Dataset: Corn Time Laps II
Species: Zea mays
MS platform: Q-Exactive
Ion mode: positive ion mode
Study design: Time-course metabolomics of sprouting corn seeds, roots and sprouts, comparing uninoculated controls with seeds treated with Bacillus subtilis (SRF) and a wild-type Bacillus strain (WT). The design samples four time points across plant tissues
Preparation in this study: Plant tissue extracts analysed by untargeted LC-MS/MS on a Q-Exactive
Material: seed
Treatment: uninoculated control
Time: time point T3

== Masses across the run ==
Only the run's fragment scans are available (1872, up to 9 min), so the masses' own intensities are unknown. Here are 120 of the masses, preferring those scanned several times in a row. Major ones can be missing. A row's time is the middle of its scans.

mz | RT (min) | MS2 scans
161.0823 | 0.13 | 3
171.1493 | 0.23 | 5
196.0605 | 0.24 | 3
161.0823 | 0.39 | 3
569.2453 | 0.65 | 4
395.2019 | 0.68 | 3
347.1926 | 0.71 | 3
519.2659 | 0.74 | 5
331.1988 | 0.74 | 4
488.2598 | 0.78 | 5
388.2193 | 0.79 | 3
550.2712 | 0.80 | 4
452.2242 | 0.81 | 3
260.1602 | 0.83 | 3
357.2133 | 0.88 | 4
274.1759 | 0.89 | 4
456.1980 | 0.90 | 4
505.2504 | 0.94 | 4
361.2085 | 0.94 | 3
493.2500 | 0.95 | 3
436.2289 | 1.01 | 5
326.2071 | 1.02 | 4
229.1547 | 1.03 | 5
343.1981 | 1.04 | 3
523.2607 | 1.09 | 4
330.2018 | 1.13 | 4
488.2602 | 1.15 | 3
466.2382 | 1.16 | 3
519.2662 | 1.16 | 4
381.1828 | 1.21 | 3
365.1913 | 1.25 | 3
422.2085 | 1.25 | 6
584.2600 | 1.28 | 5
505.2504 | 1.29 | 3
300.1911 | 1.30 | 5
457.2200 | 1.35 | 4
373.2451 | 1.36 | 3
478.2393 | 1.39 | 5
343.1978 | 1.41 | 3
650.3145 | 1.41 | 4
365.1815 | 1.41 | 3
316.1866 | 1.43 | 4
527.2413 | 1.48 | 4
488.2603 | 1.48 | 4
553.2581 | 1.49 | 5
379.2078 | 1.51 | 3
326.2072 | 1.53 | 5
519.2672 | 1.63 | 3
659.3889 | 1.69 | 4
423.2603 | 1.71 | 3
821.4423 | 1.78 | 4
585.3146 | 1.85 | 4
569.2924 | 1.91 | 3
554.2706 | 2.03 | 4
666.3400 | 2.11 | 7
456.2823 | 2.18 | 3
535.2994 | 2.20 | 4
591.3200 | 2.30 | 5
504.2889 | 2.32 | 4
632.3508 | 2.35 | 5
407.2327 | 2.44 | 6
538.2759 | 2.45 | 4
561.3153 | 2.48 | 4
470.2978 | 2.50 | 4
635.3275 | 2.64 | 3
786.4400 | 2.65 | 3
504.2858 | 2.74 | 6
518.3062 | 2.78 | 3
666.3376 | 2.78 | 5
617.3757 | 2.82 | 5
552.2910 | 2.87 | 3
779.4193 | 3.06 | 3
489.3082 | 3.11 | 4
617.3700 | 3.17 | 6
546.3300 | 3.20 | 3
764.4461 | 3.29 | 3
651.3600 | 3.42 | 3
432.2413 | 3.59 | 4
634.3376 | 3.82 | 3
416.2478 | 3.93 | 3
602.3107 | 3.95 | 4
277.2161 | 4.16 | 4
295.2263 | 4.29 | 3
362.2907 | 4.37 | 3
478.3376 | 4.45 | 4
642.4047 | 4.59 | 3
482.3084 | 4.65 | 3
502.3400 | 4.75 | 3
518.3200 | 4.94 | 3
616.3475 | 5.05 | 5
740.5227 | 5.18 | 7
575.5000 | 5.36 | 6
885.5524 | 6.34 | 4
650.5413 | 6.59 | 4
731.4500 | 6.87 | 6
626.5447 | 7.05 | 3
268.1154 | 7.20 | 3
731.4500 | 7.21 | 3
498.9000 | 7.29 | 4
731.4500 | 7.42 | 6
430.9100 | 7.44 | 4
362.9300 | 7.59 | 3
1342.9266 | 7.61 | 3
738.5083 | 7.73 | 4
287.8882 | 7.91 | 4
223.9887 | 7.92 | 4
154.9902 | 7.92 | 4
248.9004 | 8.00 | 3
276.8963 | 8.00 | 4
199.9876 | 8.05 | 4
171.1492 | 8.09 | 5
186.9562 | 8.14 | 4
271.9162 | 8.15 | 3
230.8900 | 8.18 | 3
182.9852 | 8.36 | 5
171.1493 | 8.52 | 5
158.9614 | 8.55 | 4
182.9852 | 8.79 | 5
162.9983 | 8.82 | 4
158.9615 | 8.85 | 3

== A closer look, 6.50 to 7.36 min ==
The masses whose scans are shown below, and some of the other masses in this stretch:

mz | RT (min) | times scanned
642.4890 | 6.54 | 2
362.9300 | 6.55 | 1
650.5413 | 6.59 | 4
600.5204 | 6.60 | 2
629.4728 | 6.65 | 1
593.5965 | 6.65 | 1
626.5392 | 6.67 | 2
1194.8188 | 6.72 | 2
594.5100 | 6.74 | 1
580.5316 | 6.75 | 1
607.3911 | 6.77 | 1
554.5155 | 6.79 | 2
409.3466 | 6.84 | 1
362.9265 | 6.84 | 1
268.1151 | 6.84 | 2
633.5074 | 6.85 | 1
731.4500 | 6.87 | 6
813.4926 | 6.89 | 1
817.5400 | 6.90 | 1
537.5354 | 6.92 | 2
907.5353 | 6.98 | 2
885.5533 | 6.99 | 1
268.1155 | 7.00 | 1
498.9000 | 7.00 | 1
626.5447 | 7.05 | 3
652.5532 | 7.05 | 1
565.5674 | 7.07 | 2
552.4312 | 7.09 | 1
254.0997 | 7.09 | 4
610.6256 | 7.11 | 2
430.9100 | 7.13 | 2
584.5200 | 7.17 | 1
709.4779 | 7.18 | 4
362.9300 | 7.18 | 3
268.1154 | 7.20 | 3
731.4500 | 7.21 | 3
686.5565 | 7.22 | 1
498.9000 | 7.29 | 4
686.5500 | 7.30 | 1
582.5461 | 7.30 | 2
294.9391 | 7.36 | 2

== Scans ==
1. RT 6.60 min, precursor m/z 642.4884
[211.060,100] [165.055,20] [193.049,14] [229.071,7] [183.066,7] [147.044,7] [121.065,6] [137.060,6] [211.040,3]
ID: [M+NH4]+ of C36H64O8; a weak lead is 4,6-bis(tridecoxycarbonyl)cyclohexane-1,3-dicarboxylic acid, CCCCCCCCCCCCCOC(=O)C1CC(C(=O)OCCCCCCCCCCCCC)C(C(=O)O)CC1C(=O)O or something close to it. Likely class: Carboxylic acids and derivatives.
Peak assignments:
121.065 = C8H9O+
137.060 = C8H9O2+
147.044 = C9H7O2+
165.055 = C9H9O3+
183.066 = C9H11O4+
193.049 = C10H9O4+
211.060 = C10H11O5+
229.071 = C10H13O6+

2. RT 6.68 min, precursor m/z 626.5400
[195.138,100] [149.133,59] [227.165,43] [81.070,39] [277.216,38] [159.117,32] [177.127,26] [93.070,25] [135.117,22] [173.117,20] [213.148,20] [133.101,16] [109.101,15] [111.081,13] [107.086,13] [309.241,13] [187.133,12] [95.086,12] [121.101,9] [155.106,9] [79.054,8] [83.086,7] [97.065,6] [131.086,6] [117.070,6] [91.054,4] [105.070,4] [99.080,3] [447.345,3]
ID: Likely formula C37H68O6 ([M+NH4]+, ion C37H72NO6+).
Peak assignments:
79.054 = C6H7+
81.070 = C6H9+
83.086 = C6H11+
93.070 = C7H9+
95.086 = C7H11+
97.065 = C6H9O+
107.086 = C8H11+
109.101 = C8H13+
111.081 = C7H11O+
117.070 = C9H9+
121.101 = C9H13+
131.086 = C10H11+
133.101 = C10H13+
135.117 = C10H15+
149.133 = C11H17+
155.106 = C9H15O2+
159.117 = C12H15+
173.117 = C9H17O3+
177.127 = C12H17O+
187.133 = C10H19O3+
195.138 = C12H19O2+
213.148 = C12H21O3+
227.165 = C13H23O3+
277.216 = C18H29O2+
309.241 = C19H33O3+

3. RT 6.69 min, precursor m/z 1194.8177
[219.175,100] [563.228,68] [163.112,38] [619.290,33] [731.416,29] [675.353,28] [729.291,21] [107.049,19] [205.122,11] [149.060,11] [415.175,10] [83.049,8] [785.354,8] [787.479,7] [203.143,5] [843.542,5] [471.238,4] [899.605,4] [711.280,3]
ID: Likely Antioxidant 1010, CC(C)(C)c1cc(CCC(=O)OCC(COC(=O)CCc2cc(C(C)(C)C)c(O)c(C(C)(C)C)c2)(COC(=O)CCc2cc(C(C)(C)C)c(O)c(C(C)(C)C)c2)COC(=O)CCc2cc(C(C)(C)C)c(O)c(C(C)(C)C)c2)cc(C(C)(C)C)c1O (C73H108O12, [M+NH4]+).
Peak assignments:
83.049 = C5H7O+
107.049 = C7H7O+ hydroxybenzyl
149.060 = C9H9O2+
163.112 = C11H15O+
203.143 = C14H19O+
205.122 = C13H17O2+
219.175 = C15H23O+
415.175 = C23H27O7+
471.238 = C27H35O7+
675.353 = C40H51O9+
729.291 = C41H45O12+
731.416 = C44H59O9+
785.354 = C45H53O12+
787.479 = C48H67O9+
843.542 = C52H75O9+
Chance of each structure for C73H108O12 [M+NH4]+:
85% Antioxidant 1010, CC(C)(C)c1cc(CCC(=O)OCC(COC(=O)CCc2cc(C(C)(C)C)c(O)c(C(C)(C)C)c2)(COC(=O)CCc2cc(C(C)(C)C)c(O)c(C(C)(C)C)c2)COC(=O)CCc2cc(C(C)(C)C)c(O)c(C(C)(C)C)c2)cc(C(C)(C)C)c1O
15% something else

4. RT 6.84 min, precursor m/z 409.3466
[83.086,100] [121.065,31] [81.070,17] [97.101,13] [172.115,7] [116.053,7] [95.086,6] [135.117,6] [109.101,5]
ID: Tentatively CCC(C=CC(C)C1CCC2C3CCC4=CC(=O)C=CC4(C)C3CCC12C)C(C)C (C29H44O, [M+H]+). Likely class: Steroids and steroid derivatives.
Peak assignments:
81.070 = C6H9+
83.086 = C6H11+
95.086 = C7H11+
97.101 = C7H13+
109.101 = C8H13+
121.065 = C8H9O+
135.117 = C10H15+
Chance of each structure for C29H44O [M+H]+:
53% CCC(C=CC(C)C1CCC2C3CCC4=CC(=O)C=CC4(C)C3CCC12C)C(C)C
7% CCC(C=CC(C)C1CCC2C3CCC4=CC=CC(=O)C4(C)C3CCC12C)C(C)C
4% CCC(C=CC(C)C1CCC2C3CC(=O)C4=CC=CCC4(C)C3CCC12C)C(C)C
36% something else

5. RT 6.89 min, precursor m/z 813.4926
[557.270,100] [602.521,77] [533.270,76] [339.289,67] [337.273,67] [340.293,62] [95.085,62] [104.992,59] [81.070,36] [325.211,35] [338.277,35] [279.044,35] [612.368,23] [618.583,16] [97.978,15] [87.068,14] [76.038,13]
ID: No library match. No formula scored well. Small ions: 95.085 C7H11+, 81.070 C6H9+.

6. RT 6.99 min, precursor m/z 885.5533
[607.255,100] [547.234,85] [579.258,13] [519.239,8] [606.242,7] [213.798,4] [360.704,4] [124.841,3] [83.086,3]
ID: [M+H]+ of C55H72N4O6; a weak lead is Pheophytin-b, C=Cc1c(C)c2cc3nc(c4c5[nH]c(cc6nc(cc1[nH]2)C(C=O)=C6CC)c(C)c5C(=O)C4C(=O)OC)C(CCC(=O)OCC=C(C)CCCC(C)CCCC(C)CCCC(C)C)C3C or something close to it. Likely class: Tetrapyrroles and derivatives.
Peak assignments:
519.239 = C32H31N4O3+
547.234 = C33H31N4O4+
579.258 = C34H35N4O5+
607.255 = C35H35N4O6+
Chance of each structure for C55H72N4O6 [M+H]+:
39% Pheophytin-b, C=Cc1c(C)c2cc3nc(c4c5[nH]c(cc6nc(cc1[nH]2)C(C=O)=C6CC)c(C)c5C(=O)C4C(=O)OC)C(CCC(=O)OCC=C(C)CCCC(C)CCCC(C)CCCC(C)C)C3C
61% something else

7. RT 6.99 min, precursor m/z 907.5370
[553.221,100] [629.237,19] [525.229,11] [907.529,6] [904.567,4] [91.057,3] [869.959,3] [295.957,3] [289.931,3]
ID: Elutes with scan 6, and together they fit one molecule, C55H72N4O6, as [M+H]+ there and [M+Na]+ here. So this ion is probably C55H72N4NaO6+.

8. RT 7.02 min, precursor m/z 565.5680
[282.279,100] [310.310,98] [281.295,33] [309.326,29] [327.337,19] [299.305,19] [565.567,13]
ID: Likely N-[2-(hexadecanoylamino)ethyl]octadecanamide, CCCCCCCCCCCCCCCCCC(=O)NCCNC(=O)CCCCCCCCCCCCCCC or a close isomer (C36H72N2O2, [M+H]+). Likely class: Fatty Acyls.
Peak assignments:
281.295 = C18H37N2+
282.279 = C18H36NO+
299.305 = C18H39N2O+
309.326 = C20H41N2+
310.310 = C20H40NO+
327.337 = C20H43N2O+
565.567 = C36H73N2O2+ precursor

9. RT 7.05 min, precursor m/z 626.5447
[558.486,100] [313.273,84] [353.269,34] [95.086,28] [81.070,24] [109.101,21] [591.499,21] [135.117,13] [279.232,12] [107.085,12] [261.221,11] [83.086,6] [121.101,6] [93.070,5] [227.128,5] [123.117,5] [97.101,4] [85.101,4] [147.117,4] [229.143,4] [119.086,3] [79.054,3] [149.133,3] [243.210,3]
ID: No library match. No formula scored well. Small ions: 135.117 C10H15+, 121.101 C9H13+, 109.101 C8H13+, 107.085 C8H11+, 95.086 C7H11+, 93.070 C7H9+, 83.086 C6H11+, 81.070 C6H9+.

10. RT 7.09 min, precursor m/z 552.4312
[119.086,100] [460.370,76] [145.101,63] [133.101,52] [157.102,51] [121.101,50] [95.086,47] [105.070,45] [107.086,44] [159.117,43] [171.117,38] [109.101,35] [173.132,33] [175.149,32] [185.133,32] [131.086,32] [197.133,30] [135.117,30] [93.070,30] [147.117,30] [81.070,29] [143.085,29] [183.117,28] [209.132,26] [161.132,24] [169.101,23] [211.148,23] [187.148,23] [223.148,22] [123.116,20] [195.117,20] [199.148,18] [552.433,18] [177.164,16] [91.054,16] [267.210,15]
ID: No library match. No formula scored well. Small ions: 173.132 C13H17+, 171.117 C13H15+, 169.101 C13H13+, 161.132 C12H17+, 159.117 C12H15+, 157.102 C12H13+, 147.117 C11H15+, 145.101 C11H13+, 143.085 C11H11+, 135.117 C10H15+, 133.101 C10H13+, 131.086 C10H11+, 123.116 C9H15+, 121.101 C9H13+, 119.086 C9H11+, 109.101 C8H13+, 107.086 C8H11+, 105.070 C8H9+, 95.086 C7H11+, 93.070 C7H9+, 91.054 C7H7+, 81.070 C6H9+. Possible markers: 91.054 (benzyl or tropylium).

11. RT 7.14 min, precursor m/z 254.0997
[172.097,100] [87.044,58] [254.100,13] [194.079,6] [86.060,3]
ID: Tentatively 2-[acetyl(2-acetyloxyethyl)amino]ethyl acetate, CC(=O)OCCN(CCOC(C)=O)C(C)=O (C10H17NO5, [M+Na]+). Likely class: Carboxylic acids and derivatives.
Peak assignments:
87.044 = C4H7O2+ (C6H10NNaO3 lost)
172.097 = C8H14NO3+ (C2H3NaO2 lost)
194.079 = C8H13NNaO3+ (C2H4O2 lost)
254.100 = C10H17NNaO5+ precursor
Chance of each structure for C10H17NO5 [M+Na]+:
65% 2-[acetyl(2-acetyloxyethyl)amino]ethyl acetate, CC(=O)OCCN(CCOC(C)=O)C(C)=O
35% something else

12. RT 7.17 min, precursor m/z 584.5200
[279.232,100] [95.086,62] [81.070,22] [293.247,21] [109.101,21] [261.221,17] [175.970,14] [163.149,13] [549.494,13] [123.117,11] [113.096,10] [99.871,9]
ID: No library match. Tentative formulas, best first: C35H70NO5+ 0.27. Small ions: 123.117 C9H15+, 109.101 C8H13+, 95.086 C7H11+, 81.070 C6H9+.

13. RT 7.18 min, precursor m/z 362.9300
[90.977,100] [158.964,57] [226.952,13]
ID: Reads as salt cluster ion.

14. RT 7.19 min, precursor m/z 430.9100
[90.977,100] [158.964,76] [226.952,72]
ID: Reads as salt cluster ion.

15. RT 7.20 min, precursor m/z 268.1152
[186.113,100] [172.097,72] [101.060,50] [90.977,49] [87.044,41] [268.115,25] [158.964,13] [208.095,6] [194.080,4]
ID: Likely formula C11H19NO5 ([M+Na]+, ion C11H19NNaO5+). Another ion of the same compound would help confirm this.
Peak assignments:
87.044 = C4H7O2+ (C7H12NNaO3 lost)
101.060 = C5H9O2+ (C6H10NNaO3 lost)
172.097 = C8H14NO3+ (C3H5NaO2 lost)
186.113 = C9H16NO3+ (C2H3NaO2 lost)
208.095 = C9H15NNaO3+ (C2H4O2 lost)
268.115 = C11H19NNaO5+ precursor

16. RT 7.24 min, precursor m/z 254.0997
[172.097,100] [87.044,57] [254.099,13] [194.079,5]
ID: Tentatively 2-[acetyl(2-acetyloxyethyl)amino]ethyl acetate, CC(=O)OCCN(CCOC(C)=O)C(C)=O (C10H17NO5, [M+Na]+).
Peak assignments:
87.044 = C4H7O2+ (C6H10NNaO3 lost)
172.097 = C8H14NO3+ (C2H3NaO2 lost)
194.079 = C8H13NNaO3+ (C2H4O2 lost)
254.099 = C10H17NNaO5+ precursor
Chance of each structure for C10H17NO5 [M+Na]+:
65% 2-[acetyl(2-acetyloxyethyl)amino]ethyl acetate, CC(=O)OCCN(CCOC(C)=O)C(C)=O
35% something else

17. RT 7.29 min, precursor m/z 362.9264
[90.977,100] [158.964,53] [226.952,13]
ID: Reads as salt cluster ion.

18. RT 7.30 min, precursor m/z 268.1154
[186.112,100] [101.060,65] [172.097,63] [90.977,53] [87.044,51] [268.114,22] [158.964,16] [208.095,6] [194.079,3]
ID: Likely formula C11H19NO5 ([M+Na]+, ion C11H19NNaO5+). Likely class: Carboxylic acids and derivatives. Another ion of the same compound would help confirm this.
Peak assignments:
87.044 = C4H7O2+ (C7H12NNaO3 lost)
101.060 = C5H9O2+ (C6H10NNaO3 lost)
172.097 = C8H14NO3+ (C3H5NaO2 lost)
186.112 = C9H16NO3+ (C2H3NaO2 lost)
208.095 = C9H15NNaO3+ (C2H4O2 lost)
268.114 = C11H19NNaO5+ precursor

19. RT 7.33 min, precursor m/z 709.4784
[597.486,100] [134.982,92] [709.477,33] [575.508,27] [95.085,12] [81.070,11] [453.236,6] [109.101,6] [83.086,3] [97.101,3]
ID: Likely formula C38H71O8P ([M+Na]+, ion C38H71NaO8P+).
Peak assignments:
81.070 = C6H9+
95.085 = C7H11+
109.101 = C8H13+
134.982 = CH5NaO4P+
453.236 = C22H39NaO6P+
575.508 = C37H67O4+ (CH4NaO4P lost)
709.477 = C38H71NaO8P+ precursor

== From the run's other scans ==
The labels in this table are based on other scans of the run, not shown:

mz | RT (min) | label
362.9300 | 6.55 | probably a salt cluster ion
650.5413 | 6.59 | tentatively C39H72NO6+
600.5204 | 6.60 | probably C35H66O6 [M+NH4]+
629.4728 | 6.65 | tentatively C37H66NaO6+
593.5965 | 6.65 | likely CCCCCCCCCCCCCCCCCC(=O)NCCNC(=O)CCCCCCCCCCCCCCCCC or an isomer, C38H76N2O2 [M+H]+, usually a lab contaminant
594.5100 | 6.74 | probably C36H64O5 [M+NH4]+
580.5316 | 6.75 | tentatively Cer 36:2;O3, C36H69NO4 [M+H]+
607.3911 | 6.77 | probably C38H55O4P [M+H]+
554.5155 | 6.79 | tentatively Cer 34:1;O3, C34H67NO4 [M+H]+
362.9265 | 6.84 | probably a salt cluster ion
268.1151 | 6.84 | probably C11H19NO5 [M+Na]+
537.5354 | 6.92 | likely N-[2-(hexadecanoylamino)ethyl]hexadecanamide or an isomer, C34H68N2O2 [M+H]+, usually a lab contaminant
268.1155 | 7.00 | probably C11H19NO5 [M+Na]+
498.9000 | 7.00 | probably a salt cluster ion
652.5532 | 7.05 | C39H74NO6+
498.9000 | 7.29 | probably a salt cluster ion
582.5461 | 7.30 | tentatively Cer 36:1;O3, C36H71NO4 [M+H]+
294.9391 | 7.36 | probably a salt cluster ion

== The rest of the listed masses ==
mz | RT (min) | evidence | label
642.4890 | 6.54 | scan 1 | tentatively 4,6-bis(tridecoxycarbonyl)cyclohexane-1,3-dicarboxylic acid or an isomer, C36H64O8 [M+NH4]+, usually a lab contaminant
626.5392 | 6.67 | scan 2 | probably C37H68O6 [M+NH4]+
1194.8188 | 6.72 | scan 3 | likely Antioxidant 1010, C73H108O12 [M+NH4]+, usually a lab contaminant
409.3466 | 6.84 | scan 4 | tentatively CCC(C=CC(C)C1CCC2C3CCC4=CC(=O)C=CC4(C)C3CCC12C)C(C)C, C29H44O [M+H]+
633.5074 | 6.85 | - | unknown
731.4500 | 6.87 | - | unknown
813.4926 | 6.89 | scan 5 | unknown
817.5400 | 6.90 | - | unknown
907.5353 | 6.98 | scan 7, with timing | probably [M+Na]+ of the molecule that gives 885.5533 (tentatively Pheophytin-b or an isomer)
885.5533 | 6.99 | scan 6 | tentatively Pheophytin-b or an isomer, C55H72N4O6 [M+H]+
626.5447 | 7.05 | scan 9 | unknown
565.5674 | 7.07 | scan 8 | likely N-[2-(hexadecanoylamino)ethyl]octadecanamide or an isomer, C36H72N2O2 [M+H]+, usually a lab contaminant
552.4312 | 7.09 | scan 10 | unknown
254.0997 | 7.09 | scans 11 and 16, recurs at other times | tentatively 2-[acetyl(2-acetyloxyethyl)amino]ethyl acetate, C10H17NO5 [M+Na]+, usually a lab contaminant (perhaps background, or a peak's tail)
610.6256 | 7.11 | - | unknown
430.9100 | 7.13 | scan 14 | probably a salt cluster ion
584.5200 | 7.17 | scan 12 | unknown
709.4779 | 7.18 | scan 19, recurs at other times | probably C38H71O8P [M+Na]+ (perhaps background, or a peak's tail)
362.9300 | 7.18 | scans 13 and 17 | probably a salt cluster ion
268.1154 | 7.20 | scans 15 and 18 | probably C11H19NO5 [M+Na]+
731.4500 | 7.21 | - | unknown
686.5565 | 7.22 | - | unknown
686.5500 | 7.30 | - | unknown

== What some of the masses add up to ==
- At 6.99 min, 2 masses probably come from one molecule, tentatively Pheophytin-b or an isomer (C55H72N4O6): 885.5533 [M+H]+ and 907.5353 [M+Na]+.